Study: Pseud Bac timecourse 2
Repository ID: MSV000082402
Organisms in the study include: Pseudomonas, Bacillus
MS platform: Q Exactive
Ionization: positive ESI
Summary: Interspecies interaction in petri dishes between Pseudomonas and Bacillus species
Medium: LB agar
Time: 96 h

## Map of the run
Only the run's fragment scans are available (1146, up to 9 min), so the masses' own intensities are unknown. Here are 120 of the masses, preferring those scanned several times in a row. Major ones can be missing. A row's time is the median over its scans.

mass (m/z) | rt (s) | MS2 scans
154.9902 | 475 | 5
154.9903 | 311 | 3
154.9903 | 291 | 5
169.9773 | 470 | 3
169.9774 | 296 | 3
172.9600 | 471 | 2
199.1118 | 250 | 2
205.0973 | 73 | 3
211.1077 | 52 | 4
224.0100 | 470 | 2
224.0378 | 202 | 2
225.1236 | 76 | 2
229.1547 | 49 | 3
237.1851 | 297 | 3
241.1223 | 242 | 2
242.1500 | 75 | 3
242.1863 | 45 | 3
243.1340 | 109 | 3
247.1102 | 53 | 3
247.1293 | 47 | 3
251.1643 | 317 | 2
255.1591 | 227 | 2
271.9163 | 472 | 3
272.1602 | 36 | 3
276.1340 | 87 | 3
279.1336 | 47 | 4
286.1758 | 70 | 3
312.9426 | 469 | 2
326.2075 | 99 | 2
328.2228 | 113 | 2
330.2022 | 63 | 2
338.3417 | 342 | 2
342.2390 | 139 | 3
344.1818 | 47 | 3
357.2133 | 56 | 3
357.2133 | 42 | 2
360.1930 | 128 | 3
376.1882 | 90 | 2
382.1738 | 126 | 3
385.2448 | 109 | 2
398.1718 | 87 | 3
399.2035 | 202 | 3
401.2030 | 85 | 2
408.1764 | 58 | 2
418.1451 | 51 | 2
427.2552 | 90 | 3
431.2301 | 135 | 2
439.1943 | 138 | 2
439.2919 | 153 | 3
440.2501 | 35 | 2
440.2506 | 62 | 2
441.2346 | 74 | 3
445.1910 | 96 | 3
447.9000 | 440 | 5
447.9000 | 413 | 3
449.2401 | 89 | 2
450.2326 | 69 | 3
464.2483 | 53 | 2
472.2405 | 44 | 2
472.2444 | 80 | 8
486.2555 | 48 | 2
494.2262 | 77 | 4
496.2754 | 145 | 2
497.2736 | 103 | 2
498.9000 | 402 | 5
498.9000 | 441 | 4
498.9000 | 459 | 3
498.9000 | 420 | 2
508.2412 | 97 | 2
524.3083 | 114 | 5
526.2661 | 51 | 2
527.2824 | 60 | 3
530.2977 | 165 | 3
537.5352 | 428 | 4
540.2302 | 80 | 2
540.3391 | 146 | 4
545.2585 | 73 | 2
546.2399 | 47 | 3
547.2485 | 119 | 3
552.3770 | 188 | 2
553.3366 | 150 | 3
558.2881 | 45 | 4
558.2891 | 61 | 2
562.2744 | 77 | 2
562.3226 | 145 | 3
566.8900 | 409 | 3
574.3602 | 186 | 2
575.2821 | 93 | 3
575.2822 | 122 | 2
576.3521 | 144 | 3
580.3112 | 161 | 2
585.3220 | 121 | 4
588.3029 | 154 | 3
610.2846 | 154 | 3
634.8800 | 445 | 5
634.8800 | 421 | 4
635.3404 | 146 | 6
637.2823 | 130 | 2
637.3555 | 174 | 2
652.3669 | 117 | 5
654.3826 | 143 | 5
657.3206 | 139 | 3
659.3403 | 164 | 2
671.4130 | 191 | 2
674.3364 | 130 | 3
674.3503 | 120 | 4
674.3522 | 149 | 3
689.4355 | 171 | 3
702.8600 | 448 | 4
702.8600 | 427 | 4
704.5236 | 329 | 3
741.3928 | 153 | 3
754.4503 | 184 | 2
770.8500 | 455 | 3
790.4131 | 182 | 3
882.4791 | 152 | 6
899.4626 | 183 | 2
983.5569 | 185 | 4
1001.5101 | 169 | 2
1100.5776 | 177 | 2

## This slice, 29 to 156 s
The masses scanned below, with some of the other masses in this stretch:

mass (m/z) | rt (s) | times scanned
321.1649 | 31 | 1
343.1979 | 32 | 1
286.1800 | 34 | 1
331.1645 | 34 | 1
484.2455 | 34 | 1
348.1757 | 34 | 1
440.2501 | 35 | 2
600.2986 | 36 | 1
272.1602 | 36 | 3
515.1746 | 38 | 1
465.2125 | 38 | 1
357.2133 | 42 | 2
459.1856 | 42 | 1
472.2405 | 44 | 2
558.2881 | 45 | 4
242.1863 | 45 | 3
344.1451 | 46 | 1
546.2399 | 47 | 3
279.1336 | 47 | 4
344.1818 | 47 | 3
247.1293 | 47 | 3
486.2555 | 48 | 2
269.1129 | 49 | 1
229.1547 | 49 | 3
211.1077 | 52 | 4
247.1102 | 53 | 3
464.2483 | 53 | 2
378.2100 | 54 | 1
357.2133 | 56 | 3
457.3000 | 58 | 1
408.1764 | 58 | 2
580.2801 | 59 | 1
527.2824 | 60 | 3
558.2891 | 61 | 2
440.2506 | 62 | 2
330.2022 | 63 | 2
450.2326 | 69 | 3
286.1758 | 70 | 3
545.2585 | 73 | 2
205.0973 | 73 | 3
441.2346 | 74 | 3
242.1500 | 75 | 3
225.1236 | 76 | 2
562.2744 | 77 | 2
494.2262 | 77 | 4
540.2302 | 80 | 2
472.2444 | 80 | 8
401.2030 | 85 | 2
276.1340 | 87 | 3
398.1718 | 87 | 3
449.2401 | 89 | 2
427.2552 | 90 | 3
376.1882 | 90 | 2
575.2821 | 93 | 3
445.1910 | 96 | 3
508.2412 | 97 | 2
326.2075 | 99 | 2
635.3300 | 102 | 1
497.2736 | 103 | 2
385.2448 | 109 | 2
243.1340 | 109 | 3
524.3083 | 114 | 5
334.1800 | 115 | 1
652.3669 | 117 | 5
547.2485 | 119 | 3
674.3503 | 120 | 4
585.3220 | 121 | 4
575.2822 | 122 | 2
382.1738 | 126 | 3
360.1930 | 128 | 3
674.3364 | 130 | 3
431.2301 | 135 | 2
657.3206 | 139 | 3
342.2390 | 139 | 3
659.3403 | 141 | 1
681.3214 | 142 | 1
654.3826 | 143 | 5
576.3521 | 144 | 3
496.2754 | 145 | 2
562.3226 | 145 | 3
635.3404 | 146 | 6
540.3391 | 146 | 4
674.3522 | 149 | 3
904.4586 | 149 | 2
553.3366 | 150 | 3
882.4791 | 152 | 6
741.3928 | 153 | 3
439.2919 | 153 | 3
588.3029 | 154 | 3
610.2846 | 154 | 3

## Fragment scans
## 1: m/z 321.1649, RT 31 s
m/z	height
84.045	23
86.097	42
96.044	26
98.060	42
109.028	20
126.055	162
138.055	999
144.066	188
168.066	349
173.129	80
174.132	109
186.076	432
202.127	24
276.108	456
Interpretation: The ion is C13H25N2O7+. Estimated probability 1.00.
Peaks:
276.108 C11H18NO7+ loss of C2H7N
186.076 C8H12NO4+
173.129 C8H17N2O2+
168.066 C8H10NO3+
144.066 C6H10NO3+
138.055 C7H8NO2+
126.055 C6H8NO2+
98.060 C5H8NO+
86.097 C5H12N+

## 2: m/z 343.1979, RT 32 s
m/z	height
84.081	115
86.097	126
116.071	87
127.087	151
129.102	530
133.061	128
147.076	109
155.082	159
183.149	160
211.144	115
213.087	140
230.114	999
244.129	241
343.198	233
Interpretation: Likely formula C15H26N4O5 ([M+H]+, ion C15H27N4O5+). Estimated probability 1.00.
Peaks:
343.198 C15H27N4O5+ precursor
244.129 C10H18N3O4+ loss of C5H9NO
230.114 C9H16N3O4+
213.087 C9H13N2O4+
211.144 C11H19N2O2+
183.149 C10H19N2O+
155.082 C7H11N2O2+
147.076 C5H11N2O3+
133.061 C4H9N2O3+
129.102 C6H13N2O+
127.087 C6H11N2O+
116.071 C5H10NO2+
86.097 C5H12N+
84.081 C5H10N+

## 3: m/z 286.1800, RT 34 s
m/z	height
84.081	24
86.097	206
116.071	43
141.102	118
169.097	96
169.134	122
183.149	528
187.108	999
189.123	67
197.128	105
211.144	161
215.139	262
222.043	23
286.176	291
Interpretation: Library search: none. Formula: undetermined. Small ions: 86.097 C5H12N+.

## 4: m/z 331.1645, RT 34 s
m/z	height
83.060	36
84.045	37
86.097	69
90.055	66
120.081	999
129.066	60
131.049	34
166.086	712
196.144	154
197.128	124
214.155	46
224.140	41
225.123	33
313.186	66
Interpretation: The ion is C18H23N2O4+. Estimated probability 1.00. Class: Carboxylic acids and derivatives.
Peaks:
197.128 C10H17N2O2+
166.086 C9H12NO2+
129.066 C5H9N2O2+
120.081 C8H10N+
90.055 C3H8NO2+
86.097 C5H12N+

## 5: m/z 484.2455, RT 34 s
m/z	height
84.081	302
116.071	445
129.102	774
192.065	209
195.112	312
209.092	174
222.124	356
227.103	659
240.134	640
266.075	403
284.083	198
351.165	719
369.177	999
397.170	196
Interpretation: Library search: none. Formula: undetermined. Small ions: 129.102 C6H13N2O+, 116.071 C5H10NO2+, 84.081 C5H10N+.

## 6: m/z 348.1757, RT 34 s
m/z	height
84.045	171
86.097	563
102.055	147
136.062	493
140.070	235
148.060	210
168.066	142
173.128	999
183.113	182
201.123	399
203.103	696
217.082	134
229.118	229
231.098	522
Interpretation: Likely formula C14H25N3O7 ([M+H]+, ion C14H26N3O7+). Estimated probability 0.97.
Peaks:
231.098 C9H15N2O5+
229.118 C10H17N2O4+
217.082 C8H13N2O5+
203.103 C8H15N2O4+
201.123 C9H17N2O3+
183.113 C9H15N2O2+
173.128 C8H17N2O2+
168.066 C8H10NO3+
148.060 C5H10NO4+
140.070 C7H10NO2+
102.055 C4H8NO2+
86.097 C5H12N+
84.045 C4H6NO+
Ranked candidates for C14H25N3O7 [M+H]+:
Thr-Glu-Val, CC(C)C(NC(=O)C(CCC(=O)O)NC(=O)C(N)C(C)O)C(=O)O, p=0.16
Ile-Asp-Thr, CCC(C)C(N)C(=O)NC(CC(=O)O)C(=O)NC(C(=O)O)C(C)O, p=0.03
something else, p=0.81

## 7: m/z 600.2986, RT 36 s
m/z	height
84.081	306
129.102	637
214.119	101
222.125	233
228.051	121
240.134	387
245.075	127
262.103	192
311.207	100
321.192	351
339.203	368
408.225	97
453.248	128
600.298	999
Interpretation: Likely formula C25H41N7O10 ([M+H]+, ion C25H42N7O10+). Estimated probability 0.99. Class: Peptidomimetics.
Peaks:
600.298 C25H42N7O10+ precursor
408.225 C19H30N5O5+
339.203 C16H27N4O4+
262.103 C9H16N3O6+
245.075 C7H11N5O5+•
240.134 C11H18N3O3+
222.125 C11H16N3O2+
214.119 C9H16N3O3+
129.102 C6H13N2O+
84.081 C5H10N+
Ranked candidates for C25H41N7O10 [M+H]+:
CC(C)C(NC(=O)C(CCCCN)NC(=O)C1CCC(=O)N1)C(=O)NC(CC(N)=O)C(=O)NC(CCC(=O)O)C(=O)O (in silico), p=0.13
something else, p=0.87

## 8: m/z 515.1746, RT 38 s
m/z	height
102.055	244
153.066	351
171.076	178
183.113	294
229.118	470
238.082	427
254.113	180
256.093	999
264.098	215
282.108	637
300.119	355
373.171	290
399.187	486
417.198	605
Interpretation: Likely formula C17H31N4O12P ([M+H]+, ion C17H32N4O12P+). Estimated probability 0.98.
Peaks:
417.198 C17H29N4O8+ loss of H3PO4
300.119 C12H18N3O6+
282.108 C12H16N3O5+
264.098 C12H14N3O4+
256.093 C10H14N3O5+
254.113 C11H16N3O4+
238.082 C10H12N3O4+
229.118 C10H17N2O4+
183.113 C9H15N2O2+
171.076 C7H11N2O3+
153.066 C7H9N2O2+
102.055 C4H8NO2+

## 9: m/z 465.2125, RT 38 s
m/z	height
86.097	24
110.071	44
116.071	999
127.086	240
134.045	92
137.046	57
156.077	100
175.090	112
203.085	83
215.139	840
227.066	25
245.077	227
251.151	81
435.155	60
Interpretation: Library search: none. Formula: undetermined. Small ions: 156.077 C6H10N3O2+, 137.046 C5H5N4O+, 127.086 C6H11N2O+, 116.071 C5H10NO2+.

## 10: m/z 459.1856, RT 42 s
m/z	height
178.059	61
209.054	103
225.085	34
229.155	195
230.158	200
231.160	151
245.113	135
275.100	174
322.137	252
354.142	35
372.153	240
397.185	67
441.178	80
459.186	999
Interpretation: Likely formula C20H28N4O7 ([M+Na]+, ion C20H28N4NaO7+). Estimated probability 0.93. Class: Polypeptides.
Peaks:
459.186 C20H28N4NaO7+ precursor
397.185 C19H26N4NaO4+ loss of CH2O3
372.153 C17H23N3NaO5+ loss of C3H5NO2
354.142 C17H21N3NaO4+
322.137 C13H21N3NaO5+
245.113 C10H17N2O5+
231.160 C13H19N4+
229.155 C11H21N2O3+
225.085 C8H14N2NaO4+
209.054 C7H10N2NaO4+
178.059 C6H9N3NaO2+

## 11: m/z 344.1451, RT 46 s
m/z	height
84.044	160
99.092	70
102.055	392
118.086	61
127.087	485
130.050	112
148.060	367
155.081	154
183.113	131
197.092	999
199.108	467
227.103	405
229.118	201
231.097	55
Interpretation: Likely formula C14H21N3O7 ([M+H]+, ion C14H22N3O7+). Estimated probability 0.98.
Peaks:
231.097 C9H15N2O5+
229.118 C10H17N2O4+
227.103 C10H15N2O4+
199.108 C9H15N2O3+
197.092 C9H13N2O3+
183.113 C9H15N2O2+
155.081 C7H11N2O2+
148.060 C5H10NO4+
130.050 C5H8NO3+
127.087 C6H11N2O+
118.086 C5H12NO2+
102.055 C4H8NO2+
99.092 C5H11N2+
84.044 C4H6NO+

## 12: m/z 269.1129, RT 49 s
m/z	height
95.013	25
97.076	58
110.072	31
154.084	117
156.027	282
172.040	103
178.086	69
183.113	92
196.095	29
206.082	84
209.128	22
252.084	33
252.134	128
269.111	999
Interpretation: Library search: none. Formula: undetermined. Neutral losses: C3H2O3 to 183.113. Small ions: 110.072 C5H8N3+, 97.076 C5H9N2+, 95.013 C5H3O2+.

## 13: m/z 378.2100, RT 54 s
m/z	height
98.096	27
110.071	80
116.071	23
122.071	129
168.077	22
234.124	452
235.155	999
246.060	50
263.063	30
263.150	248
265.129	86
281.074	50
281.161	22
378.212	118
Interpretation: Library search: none. Formula: undetermined. Small ions: 122.071 C6H8N3+, 110.071 C5H8N3+.

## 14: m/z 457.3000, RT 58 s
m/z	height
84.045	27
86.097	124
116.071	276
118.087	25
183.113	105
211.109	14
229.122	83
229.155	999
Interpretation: Possibly a dimer of the ion at 229.155. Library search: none. Formula: undetermined. Small ions: 116.071 C5H10NO2+, 86.097 C5H12N+.

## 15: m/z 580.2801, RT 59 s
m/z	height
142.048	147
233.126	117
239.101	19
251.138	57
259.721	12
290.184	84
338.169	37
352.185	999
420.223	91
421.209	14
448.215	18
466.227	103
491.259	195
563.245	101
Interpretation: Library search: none. Formula: undetermined.

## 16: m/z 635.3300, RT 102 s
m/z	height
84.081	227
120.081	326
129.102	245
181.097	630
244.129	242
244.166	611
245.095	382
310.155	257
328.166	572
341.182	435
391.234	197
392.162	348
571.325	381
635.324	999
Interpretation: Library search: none. Formula: undetermined. Small ions: 120.081 C8H10N+, 84.081 C5H10N+.

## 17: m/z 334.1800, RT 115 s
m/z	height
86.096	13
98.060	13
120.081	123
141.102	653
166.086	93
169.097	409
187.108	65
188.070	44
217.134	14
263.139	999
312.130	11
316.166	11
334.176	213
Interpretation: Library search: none. Tentative formulas, best first: C14H28N3O4S+, score 0.66. If right, neutral C14H27N3O4S, [M+H]+. Assuming C14H28N3O4S+: peaks explained: 187.108 C8H15N2O3+, 169.097 C8H13N2O2+, 166.086 C9H12NO2+, 141.102 C7H13N2O+, 120.081 C8H10N+.

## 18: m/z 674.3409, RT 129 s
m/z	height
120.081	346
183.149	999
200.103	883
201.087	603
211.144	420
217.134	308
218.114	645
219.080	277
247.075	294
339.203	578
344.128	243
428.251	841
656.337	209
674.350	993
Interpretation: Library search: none. Formula: undetermined. Small ions: 120.081 C8H10N+.

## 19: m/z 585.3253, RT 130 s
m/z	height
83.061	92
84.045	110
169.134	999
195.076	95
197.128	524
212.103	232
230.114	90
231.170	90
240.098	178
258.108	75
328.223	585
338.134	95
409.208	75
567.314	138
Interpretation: Tentatively CC(C)CC(NC(=O)C(NC(=O)C1CCCN1C(=O)C(CCC(=O)O)NC(=O)C(N)CCC(N)=O)C(C)C)C(=O)O or a related isomer (C26H44N6O9, [M+H]+). Estimated probability 0.51. Class: Carboxylic acids and derivatives.
Peaks:
567.314 C26H43N6O8+ loss of H2O
409.208 C19H29N4O6+
338.134 C15H20N3O6+
328.223 C16H30N3O4+
258.108 C10H16N3O5+
240.098 C10H14N3O4+
231.170 C11H23N2O3+
230.114 C9H16N3O4+
212.103 C9H14N3O3+
197.128 C10H17N2O2+
195.076 C9H11N2O3+
169.134 C9H17N2O+
84.045 C4H6NO+
83.061 C4H7N2+
Ranked candidates for C26H44N6O9 [M+H]+:
CC(C)CC(NC(=O)C(NC(=O)C1CCCN1C(=O)C(CCC(=O)O)NC(=O)C(N)CCC(N)=O)C(C)C)C(=O)O, p=0.34
something else, p=0.66

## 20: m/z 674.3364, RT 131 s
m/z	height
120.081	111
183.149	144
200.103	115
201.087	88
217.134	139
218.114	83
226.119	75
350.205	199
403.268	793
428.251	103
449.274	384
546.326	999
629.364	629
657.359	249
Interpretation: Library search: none. Formula: undetermined. Small ions: 120.081 C8H10N+.

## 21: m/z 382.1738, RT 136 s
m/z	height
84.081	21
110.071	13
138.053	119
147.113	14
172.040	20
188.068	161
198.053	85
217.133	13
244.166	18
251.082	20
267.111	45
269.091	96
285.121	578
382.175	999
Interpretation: Likely Pro-Phe-Pro, O=C(NC(Cc1ccccc1)C(=O)N1CCCC1C(=O)O)C1CCCN1 or a close isomer (C19H25N3O4, [M+Na]+). Estimated probability 0.71. Class: Polypeptides.
Peaks:
382.175 C19H25N3NaO4+ precursor
285.121 C14H18N2NaO3+ loss of C5H7NO
269.091 C13H14N2NaO3+
267.111 C14H16N2NaO2+
198.053 C10H9NNaO2+
188.068 C9H11NNaO2+
138.053 C5H9NNaO2+

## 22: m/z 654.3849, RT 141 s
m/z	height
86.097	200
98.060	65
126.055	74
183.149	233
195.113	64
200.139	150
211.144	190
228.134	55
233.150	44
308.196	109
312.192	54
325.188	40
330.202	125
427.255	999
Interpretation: Tentatively CCC(C)C(NC(=O)C(N)CC(N)=O)C(=O)N1CCCC1C(=O)N1CCCC1C(=O)NC(CC(C)C)C(=O)NC(C(=O)O)C(C)O or a related isomer (C30H51N7O9, [M+H]+). Estimated probability 0.51. Class: Polypeptides.
Peaks:
427.255 C20H35N4O6+
330.202 C15H28N3O5+
325.188 C15H25N4O4+
312.192 C15H26N3O4+
308.196 C16H26N3O3+
233.150 C10H21N2O4+
228.134 C10H18N3O3+
211.144 C11H19N2O2+
200.139 C9H18N3O2+
195.113 C10H15N2O2+
183.149 C10H19N2O+
126.055 C6H8NO2+
98.060 C5H8NO+
86.097 C5H12N+

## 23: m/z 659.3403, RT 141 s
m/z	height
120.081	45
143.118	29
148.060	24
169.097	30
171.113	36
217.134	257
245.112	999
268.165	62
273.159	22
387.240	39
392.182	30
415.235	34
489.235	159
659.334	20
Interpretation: Likely CC(NC(=O)C(N)C(C)C)C(=O)N1CCCC1C(=O)NC(Cc1ccccc1)C(=O)N1CCCC1C(=O)NC(CCC(=O)O)C(=O)O or a close isomer (C32H46N6O9, [M+H]+). Estimated probability 0.79. Class: Carboxylic acids and derivatives.
Peaks:
659.334 C32H47N6O9+ precursor
489.235 C24H33N4O7+
268.165 C13H22N3O3+
245.112 C10H17N2O5+
217.134 C13H17N2O+
120.081 C8H10N+

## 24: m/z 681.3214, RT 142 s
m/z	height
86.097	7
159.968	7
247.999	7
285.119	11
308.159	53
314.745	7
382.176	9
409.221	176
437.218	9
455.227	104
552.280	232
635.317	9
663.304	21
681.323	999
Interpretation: Appears at about the same time as scan 23, and the two masses fit one molecule, C32H46N6O9, as [M+H]+ there and [M+Na]+ here. Tentatively CC(NC(=O)C(N)C(C)C)C(=O)N1CCCC1C(=O)NC(Cc1ccccc1)C(=O)N1CCCC1C(=O)NC(CCC(=O)O)C(=O)O or a related isomer (C32H46N6O9, [M+Na]+). Estimated probability 0.51.
Peaks:
681.323 C32H46N6NaO9+ precursor
552.280 C27H39N5NaO6+
308.159 C13H23N3NaO4+
285.119 C11H17N4O5+
Ranked candidates for C32H46N6O9 [M+Na]+:
CC(NC(=O)C(N)C(C)C)C(=O)N1CCCC1C(=O)NC(Cc1ccccc1)C(=O)N1CCCC1C(=O)NC(CCC(=O)O)C(=O)O, p=0.35
something else, p=0.65

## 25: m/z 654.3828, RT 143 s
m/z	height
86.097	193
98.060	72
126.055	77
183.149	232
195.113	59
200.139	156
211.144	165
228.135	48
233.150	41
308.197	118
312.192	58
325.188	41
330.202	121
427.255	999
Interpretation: Tentatively CCC(C)C(NC(=O)C(N)CC(N)=O)C(=O)N1CCCC1C(=O)N1CCCC1C(=O)NC(CC(C)C)C(=O)NC(C(=O)O)C(C)O or a related isomer (C30H51N7O9, [M+H]+). Estimated probability 0.51.
Peaks:
427.255 C20H35N4O6+
330.202 C15H28N3O5+
325.188 C15H25N4O4+
312.192 C15H26N3O4+
308.197 C16H26N3O3+
233.150 C10H21N2O4+
228.135 C10H18N3O3+
211.144 C11H19N2O2+
200.139 C9H18N3O2+
195.113 C10H15N2O2+
183.149 C10H19N2O+
126.055 C6H8NO2+
98.060 C5H8NO+
86.097 C5H12N+

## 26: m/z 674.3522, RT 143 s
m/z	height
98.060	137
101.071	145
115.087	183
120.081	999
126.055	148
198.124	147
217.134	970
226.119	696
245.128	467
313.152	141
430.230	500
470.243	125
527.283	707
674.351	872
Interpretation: Likely CC(C)C(NC(=O)C(CO)NC(=O)C(CCC(N)=O)NC(=O)C1CCCN1C(=O)C1CCCN1C(=O)C(N)Cc1ccccc1)C(=O)O or a close isomer (C32H47N7O9, [M+H]+). Estimated probability 0.75. Class: Polypeptides.
Peaks:
674.351 C32H48N7O9+ precursor
527.283 C23H39N6O8+
470.243 C29H32N3O3+
430.230 C18H32N5O7+
245.128 C14H17N2O2+
226.119 C10H16N3O3+
217.134 C13H17N2O+
198.124 C9H16N3O2+
126.055 C6H8NO2+
120.081 C8H10N+
115.087 C5H11N2O+
101.071 C4H9N2O+
98.060 C5H8NO+

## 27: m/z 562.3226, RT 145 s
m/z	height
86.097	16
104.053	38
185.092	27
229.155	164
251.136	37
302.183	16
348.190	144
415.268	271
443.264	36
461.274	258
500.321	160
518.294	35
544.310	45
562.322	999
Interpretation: Tentatively CCC(C)C(N)C(=O)N1CCCC1C(=O)N1CCCC1C(=O)NC(CC(C)C)C(=O)NC(C(=O)O)C(C)O or a related isomer (C26H45N5O7, [M+Na]+). Estimated probability 0.52. Class: Polypeptides.
Peaks:
562.322 C26H45N5NaO7+ precursor
544.310 C26H43N5NaO6+ loss of H2O
518.294 C24H41N5NaO6+ loss of C2H4O
500.321 C25H43N5NaO4+ loss of CH2O3
461.274 C22H38N4NaO5+
348.190 C16H27N3NaO4+
251.136 C11H20N2NaO3+
229.155 C11H21N2O3+
185.092 C8H13N2O3+
86.097 C5H12N+
Ranked candidates for C26H45N5O7 [M+Na]+:
CCC(C)C(N)C(=O)N1CCCC1C(=O)N1CCCC1C(=O)NC(CC(C)C)C(=O)NC(C(=O)O)C(C)O, p=0.26
CCC(C)C(N)C(=O)N1CCCC1C(=O)N1CCCC1C(=O)NC(C(=O)NC(C(=O)O)C(C)O)C(C)CC (in silico), p=0.05
CC(C)CC(N)C(=O)N1CCCC1C(=O)N1CCCC1C(=O)NC(CC(C)C)C(=O)NC(C(=O)O)C(C)O (in silico), p=0.03
CCC(C)C(NC(=O)C1CCCN1C(=O)C1CCCN1C(=O)C(N)CC(C)C)C(=O)NC(C(=O)O)C(C)O (in silico), p=0.03
something else, p=0.63

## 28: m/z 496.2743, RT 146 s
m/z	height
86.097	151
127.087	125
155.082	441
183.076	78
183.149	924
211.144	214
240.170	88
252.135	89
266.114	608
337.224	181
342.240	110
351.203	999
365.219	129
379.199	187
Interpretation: Likely formula C23H37N5O7 ([M+H]+, ion C23H38N5O7+). Estimated probability 0.86. Class: Polypeptides. A better scan would help confirm this.
Peaks:
379.199 C18H27N4O5+
365.219 C18H29N4O4+
351.203 C17H27N4O4+
342.240 C17H32N3O4+
337.224 C17H29N4O3+
266.114 C12H16N3O4+
252.135 C12H18N3O3+
240.170 C12H22N3O2+
211.144 C11H19N2O2+
183.149 C10H19N2O+
183.076 C8H11N2O3+
155.082 C7H11N2O2+
127.087 C6H11N2O+
86.097 C5H12N+
Ranked candidates for C23H37N5O7 [M+H]+:
CCC(C)C(NC(=O)C1CCCN1C(=O)CNC(=O)C1CCC(=O)N1)C(=O)NC(C(=O)O)C(C)C (in silico), p=0.12
CC(C)CC(NC(=O)C1CCCN1C(=O)CNC(=O)C1CCC(=O)N1)C(=O)NC(C(=O)O)C(C)C (in silico), p=0.03
something else, p=0.85

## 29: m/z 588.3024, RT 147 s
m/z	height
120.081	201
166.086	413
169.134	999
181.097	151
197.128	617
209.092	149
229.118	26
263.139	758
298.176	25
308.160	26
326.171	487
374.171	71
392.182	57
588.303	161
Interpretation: Likely CC(C)C(NC(=O)C1CCCN1)C(=O)NC(CCC(=O)O)C(=O)N1CCCC1C(=O)NC(Cc1ccccc1)C(=O)O or a close isomer (C29H41N5O8, [M+H]+). Estimated probability 0.79.
Peaks:
588.303 C29H42N5O8+ precursor
392.182 C19H26N3O6+
374.171 C19H24N3O5+
326.171 C15H24N3O5+
263.139 C14H19N2O3+
209.092 C10H13N2O3+
197.128 C10H17N2O2+
181.097 C9H13N2O2+
169.134 C9H17N2O+
166.086 C9H12NO2+
120.081 C8H10N+

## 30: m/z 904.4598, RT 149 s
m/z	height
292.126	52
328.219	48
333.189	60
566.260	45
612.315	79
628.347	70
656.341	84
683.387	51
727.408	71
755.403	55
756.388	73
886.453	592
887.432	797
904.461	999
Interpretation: Ion formula probably C42H66N9O11S+. A better scan would help confirm this. Estimated probability 0.74.
Peaks:
904.461 C42H66N9O11S+ precursor
887.432 C42H63N8O11S+ loss of NH3
886.453 C42H64N9O10S+ loss of H2O

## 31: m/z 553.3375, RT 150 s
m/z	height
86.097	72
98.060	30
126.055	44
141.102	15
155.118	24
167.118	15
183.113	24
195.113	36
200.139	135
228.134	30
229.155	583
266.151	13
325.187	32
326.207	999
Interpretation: Tentatively CCC(C)C(NC(=O)C(N)CC(N)=O)C(=O)N1CCCC1C(=O)N1CCCC1C(=O)NC(CC(C)C)C(=O)O or a related isomer (C26H44N6O7, [M+H]+). Estimated probability 0.53. Class: Polypeptides.
Peaks:
326.207 C16H28N3O4+
229.155 C11H21N2O3+
200.139 C9H18N3O2+
126.055 C6H8NO2+
86.097 C5H12N+

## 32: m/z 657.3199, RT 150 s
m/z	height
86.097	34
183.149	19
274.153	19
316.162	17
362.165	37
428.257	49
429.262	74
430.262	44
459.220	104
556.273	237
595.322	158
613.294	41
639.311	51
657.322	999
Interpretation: Likely formula C30H46N6O9 ([M+Na]+, ion C30H46N6NaO9+). A better scan would help confirm this. Estimated probability 0.71.
Peaks:
657.322 C30H46N6NaO9+ precursor
639.311 C30H44N6NaO8+ loss of H2O
613.294 C28H42N6NaO8+ loss of C2H4O
595.322 C29H44N6NaO6+ loss of CH2O3
556.273 C26H39N5NaO7+
430.262 C17H37N5NaO6+
428.257 C27H35NNaO2+
362.165 C11H25N5NaO7+
274.153 C13H21N3NaO2+
183.149 C10H19N2O+
86.097 C5H12N+

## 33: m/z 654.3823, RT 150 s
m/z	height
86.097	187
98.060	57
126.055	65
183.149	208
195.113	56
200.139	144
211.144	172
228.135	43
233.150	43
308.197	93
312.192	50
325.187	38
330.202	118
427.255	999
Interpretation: Tentatively CCC(C)C(NC(=O)C(N)CC(N)=O)C(=O)N1CCCC1C(=O)N1CCCC1C(=O)NC(CC(C)C)C(=O)NC(C(=O)O)C(C)O or a related isomer (C30H51N7O9, [M+H]+). Estimated probability 0.51.
Peaks:
427.255 C20H35N4O6+
330.202 C15H28N3O5+
312.192 C15H26N3O4+
308.197 C16H26N3O3+
233.150 C10H21N2O4+
228.135 C10H18N3O3+
211.144 C11H19N2O2+
200.139 C9H18N3O2+
195.113 C10H15N2O2+
183.149 C10H19N2O+
126.055 C6H8NO2+
98.060 C5H8NO+
86.097 C5H12N+

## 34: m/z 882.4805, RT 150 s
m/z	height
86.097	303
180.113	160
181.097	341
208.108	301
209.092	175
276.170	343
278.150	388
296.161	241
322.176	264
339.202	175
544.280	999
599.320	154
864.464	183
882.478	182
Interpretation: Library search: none. Formula: undetermined. Small ions: 86.097 C5H12N+.

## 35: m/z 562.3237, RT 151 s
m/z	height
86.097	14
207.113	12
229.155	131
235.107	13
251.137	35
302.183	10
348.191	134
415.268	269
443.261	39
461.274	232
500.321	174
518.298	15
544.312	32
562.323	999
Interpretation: Tentatively CCC(C)C(N)C(=O)N1CCCC1C(=O)N1CCCC1C(=O)NC(CC(C)C)C(=O)NC(C(=O)O)C(C)O or a related isomer (C26H45N5O7, [M+Na]+). Estimated probability 0.52. Class: Polypeptides.
Peaks:
562.323 C26H45N5NaO7+ precursor
544.312 C26H43N5NaO6+ loss of H2O
500.321 C25H43N5NaO4+ loss of CH2O3
461.274 C22H38N4NaO5+
251.137 C11H20N2NaO3+
235.107 C12H15N2O3+
229.155 C11H21N2O3+
207.113 C11H15N2O2+
86.097 C5H12N+
Ranked candidates for C26H45N5O7 [M+Na]+:
CCC(C)C(N)C(=O)N1CCCC1C(=O)N1CCCC1C(=O)NC(CC(C)C)C(=O)NC(C(=O)O)C(C)O, p=0.26
CCC(C)C(N)C(=O)N1CCCC1C(=O)N1CCCC1C(=O)NC(C(=O)NC(C(=O)O)C(C)O)C(C)CC (in silico), p=0.05
CC(C)CC(N)C(=O)N1CCCC1C(=O)N1CCCC1C(=O)NC(CC(C)C)C(=O)NC(C(=O)O)C(C)O (in silico), p=0.03
CCC(C)C(NC(=O)C1CCCN1C(=O)C1CCCN1C(=O)C(N)CC(C)C)C(=O)NC(C(=O)O)C(C)O (in silico), p=0.03
something else, p=0.63

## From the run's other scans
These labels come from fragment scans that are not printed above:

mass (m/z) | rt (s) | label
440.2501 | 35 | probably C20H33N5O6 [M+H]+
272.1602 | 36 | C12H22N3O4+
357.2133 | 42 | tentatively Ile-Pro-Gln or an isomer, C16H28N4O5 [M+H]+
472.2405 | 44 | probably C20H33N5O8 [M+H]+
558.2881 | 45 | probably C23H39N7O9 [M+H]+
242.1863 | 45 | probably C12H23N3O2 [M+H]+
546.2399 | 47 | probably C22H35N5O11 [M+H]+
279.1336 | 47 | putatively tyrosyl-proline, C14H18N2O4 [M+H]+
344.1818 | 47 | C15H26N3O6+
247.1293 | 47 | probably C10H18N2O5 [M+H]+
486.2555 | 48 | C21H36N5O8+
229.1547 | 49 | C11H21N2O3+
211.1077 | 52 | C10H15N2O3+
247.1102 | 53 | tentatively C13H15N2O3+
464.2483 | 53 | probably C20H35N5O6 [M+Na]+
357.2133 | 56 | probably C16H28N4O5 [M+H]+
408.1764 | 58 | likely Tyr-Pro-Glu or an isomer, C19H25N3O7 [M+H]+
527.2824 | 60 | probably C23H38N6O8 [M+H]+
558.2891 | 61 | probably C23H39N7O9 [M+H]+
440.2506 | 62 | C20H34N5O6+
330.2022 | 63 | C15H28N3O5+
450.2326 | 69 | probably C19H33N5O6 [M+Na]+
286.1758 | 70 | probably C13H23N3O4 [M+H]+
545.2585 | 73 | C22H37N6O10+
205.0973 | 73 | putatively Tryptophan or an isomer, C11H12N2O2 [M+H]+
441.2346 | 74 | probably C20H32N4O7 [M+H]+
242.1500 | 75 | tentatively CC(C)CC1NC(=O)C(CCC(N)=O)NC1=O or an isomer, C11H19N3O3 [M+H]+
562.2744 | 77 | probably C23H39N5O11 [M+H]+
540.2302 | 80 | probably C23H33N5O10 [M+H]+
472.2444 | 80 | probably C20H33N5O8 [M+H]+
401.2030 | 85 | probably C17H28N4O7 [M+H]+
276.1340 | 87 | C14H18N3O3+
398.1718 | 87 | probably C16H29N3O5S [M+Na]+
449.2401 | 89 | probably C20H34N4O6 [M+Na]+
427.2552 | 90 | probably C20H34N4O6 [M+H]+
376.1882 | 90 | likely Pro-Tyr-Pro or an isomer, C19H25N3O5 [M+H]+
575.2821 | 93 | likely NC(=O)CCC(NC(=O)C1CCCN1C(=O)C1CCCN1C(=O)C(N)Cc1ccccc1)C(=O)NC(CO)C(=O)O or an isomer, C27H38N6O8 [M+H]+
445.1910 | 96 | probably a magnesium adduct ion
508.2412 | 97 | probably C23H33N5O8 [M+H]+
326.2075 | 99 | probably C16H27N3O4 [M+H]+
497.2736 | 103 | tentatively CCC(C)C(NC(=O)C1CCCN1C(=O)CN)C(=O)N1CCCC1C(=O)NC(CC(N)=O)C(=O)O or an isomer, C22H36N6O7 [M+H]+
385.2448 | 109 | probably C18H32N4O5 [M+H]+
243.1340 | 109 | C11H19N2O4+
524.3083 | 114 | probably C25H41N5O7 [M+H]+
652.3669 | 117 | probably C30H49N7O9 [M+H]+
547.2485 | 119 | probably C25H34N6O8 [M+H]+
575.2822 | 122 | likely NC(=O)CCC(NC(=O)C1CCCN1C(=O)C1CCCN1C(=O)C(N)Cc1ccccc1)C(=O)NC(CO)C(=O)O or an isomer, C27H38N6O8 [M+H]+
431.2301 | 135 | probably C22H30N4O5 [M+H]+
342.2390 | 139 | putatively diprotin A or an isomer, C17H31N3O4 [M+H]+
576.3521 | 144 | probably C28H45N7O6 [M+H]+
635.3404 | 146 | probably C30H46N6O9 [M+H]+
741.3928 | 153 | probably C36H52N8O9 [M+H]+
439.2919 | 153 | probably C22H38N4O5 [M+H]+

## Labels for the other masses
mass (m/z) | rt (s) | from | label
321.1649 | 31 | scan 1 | C13H25N2O7+
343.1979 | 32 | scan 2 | probably C15H26N4O5 [M+H]+
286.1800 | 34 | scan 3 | not assigned
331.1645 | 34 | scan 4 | C18H23N2O4+
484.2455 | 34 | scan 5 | not assigned
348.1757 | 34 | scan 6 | probably C14H25N3O7 [M+H]+
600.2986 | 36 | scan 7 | probably C25H41N7O10 [M+H]+
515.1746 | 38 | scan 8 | probably C17H31N4O12P [M+H]+
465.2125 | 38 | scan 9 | not assigned
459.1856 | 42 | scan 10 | probably C20H28N4O7 [M+Na]+
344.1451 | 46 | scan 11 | probably C14H21N3O7 [M+H]+
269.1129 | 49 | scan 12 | not assigned
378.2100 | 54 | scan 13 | not assigned
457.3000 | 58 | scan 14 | not assigned
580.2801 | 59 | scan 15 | not assigned
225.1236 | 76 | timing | probably [M+H-NH3]+ of the molecule that gives 242.1500 (tentatively CC(C)CC1NC(=O)C(CCC(N)=O)NC1=O or an isomer)
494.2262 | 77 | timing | probably [M+Na]+ of the molecule that gives 472.2444 (C20H33N5O8)
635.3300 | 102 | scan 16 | not assigned
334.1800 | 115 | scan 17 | not assigned
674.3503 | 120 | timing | probably [M+Na]+ of the molecule that gives 652.3669 (C30H49N7O9)
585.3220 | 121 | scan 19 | tentatively CC(C)CC(NC(=O)C(NC(=O)C1CCCN1C(=O)C(CCC(=O)O)NC(=O)C(N)CCC(N)=O)C(C)C)C(=O)O or an isomer, C26H44N6O9 [M+H]+
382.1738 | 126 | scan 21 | likely Pro-Phe-Pro or an isomer, C19H25N3O4 [M+Na]+
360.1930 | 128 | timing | probably [M+H]+ of the molecule that gives 382.1738 (likely Pro-Phe-Pro or an isomer)
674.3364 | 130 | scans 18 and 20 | not assigned
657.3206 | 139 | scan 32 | probably C30H46N6O9 [M+Na]+
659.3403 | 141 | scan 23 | likely CC(NC(=O)C(N)C(C)C)C(=O)N1CCCC1C(=O)NC(Cc1ccccc1)C(=O)N1CCCC1C(=O)NC(CCC(=O)O)C(=O)O or an isomer, C32H46N6O9 [M+H]+
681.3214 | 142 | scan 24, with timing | probably [M+Na]+ of the molecule that gives 659.3403 (C32H46N6O9)
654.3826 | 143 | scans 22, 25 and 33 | tentatively CCC(C)C(NC(=O)C(N)CC(N)=O)C(=O)N1CCCC1C(=O)N1CCCC1C(=O)NC(CC(C)C)C(=O)NC(C(=O)O)C(C)O or an isomer, C30H51N7O9 [M+H]+
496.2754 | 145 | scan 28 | probably C23H37N5O7 [M+H]+
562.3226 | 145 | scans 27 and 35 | tentatively CCC(C)C(N)C(=O)N1CCCC1C(=O)N1CCCC1C(=O)NC(CC(C)C)C(=O)NC(C(=O)O)C(C)O or an isomer, C26H45N5O7 [M+Na]+
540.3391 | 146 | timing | probably [M+H]+ of the molecule that gives 562.3226 (C26H45N5O7)
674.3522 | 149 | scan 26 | likely CC(C)C(NC(=O)C(CO)NC(=O)C(CCC(N)=O)NC(=O)C1CCCN1C(=O)C1CCCN1C(=O)C(N)Cc1ccccc1)C(=O)O or an isomer, C32H47N7O9 [M+H]+
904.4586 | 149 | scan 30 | tentatively C42H66N9O11S+
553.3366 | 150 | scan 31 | tentatively CCC(C)C(NC(=O)C(N)CC(N)=O)C(=O)N1CCCC1C(=O)N1CCCC1C(=O)NC(CC(C)C)C(=O)O or an isomer, C26H44N6O7 [M+H]+
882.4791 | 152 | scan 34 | not assigned
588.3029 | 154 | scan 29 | likely CC(C)C(NC(=O)C1CCCN1)C(=O)NC(CCC(=O)O)C(=O)N1CCCC1C(=O)NC(Cc1ccccc1)C(=O)O or an isomer, C29H41N5O8 [M+H]+
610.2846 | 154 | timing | probably [M+Na]+ of the molecule that gives 588.3029 (C29H41N5O8)

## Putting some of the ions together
- At 75 s, 2 masses probably come from one molecule, tentatively CC(C)CC1NC(=O)C(CCC(N)=O)NC1=O or an isomer (C11H19N3O3): 242.1500 [M+H]+ and 225.1236 [M+H-NH3]+.
- At 80 s, 2 masses probably come from one molecule, C20H33N5O8: 472.2444 [M+H]+ and 494.2262 [M+Na]+.
- At 117 s, 2 masses probably come from one molecule, C30H49N7O9: 652.3669 [M+H]+ and 674.3503 [M+Na]+.
- At 126 s, 2 masses probably come from one molecule, likely Pro-Phe-Pro or an isomer (C19H25N3O4): 382.1738 [M+Na]+ and 360.1930 [M+H]+.
- At 141 s, 2 masses probably come from one molecule, likely CC(NC(=O)C(N)C(C)C)C(=O)N1CCCC1C(=O)NC(Cc1ccccc1)C(=O)N1CCCC1C(=O)NC(CCC(=O)O)C(=O)O or an isomer (C32H46N6O9): 659.3403 [M+H]+ and 681.3214 [M+Na]+.
- At 145 s, 2 masses probably come from one molecule, tentatively CCC(C)C(N)C(=O)N1CCCC1C(=O)N1CCCC1C(=O)NC(CC(C)C)C(=O)NC(C(=O)O)C(C)O or an isomer (C26H45N5O7): 562.3226 [M+Na]+ and 540.3391 [M+H]+.
- At 154 s, 2 masses probably come from one molecule, likely CC(C)C(NC(=O)C1CCCN1)C(=O)NC(CCC(=O)O)C(=O)N1CCCC1C(=O)NC(Cc1ccccc1)C(=O)O or an isomer (C29H41N5O8): 588.3029 [M+H]+ and 610.2846 [M+Na]+.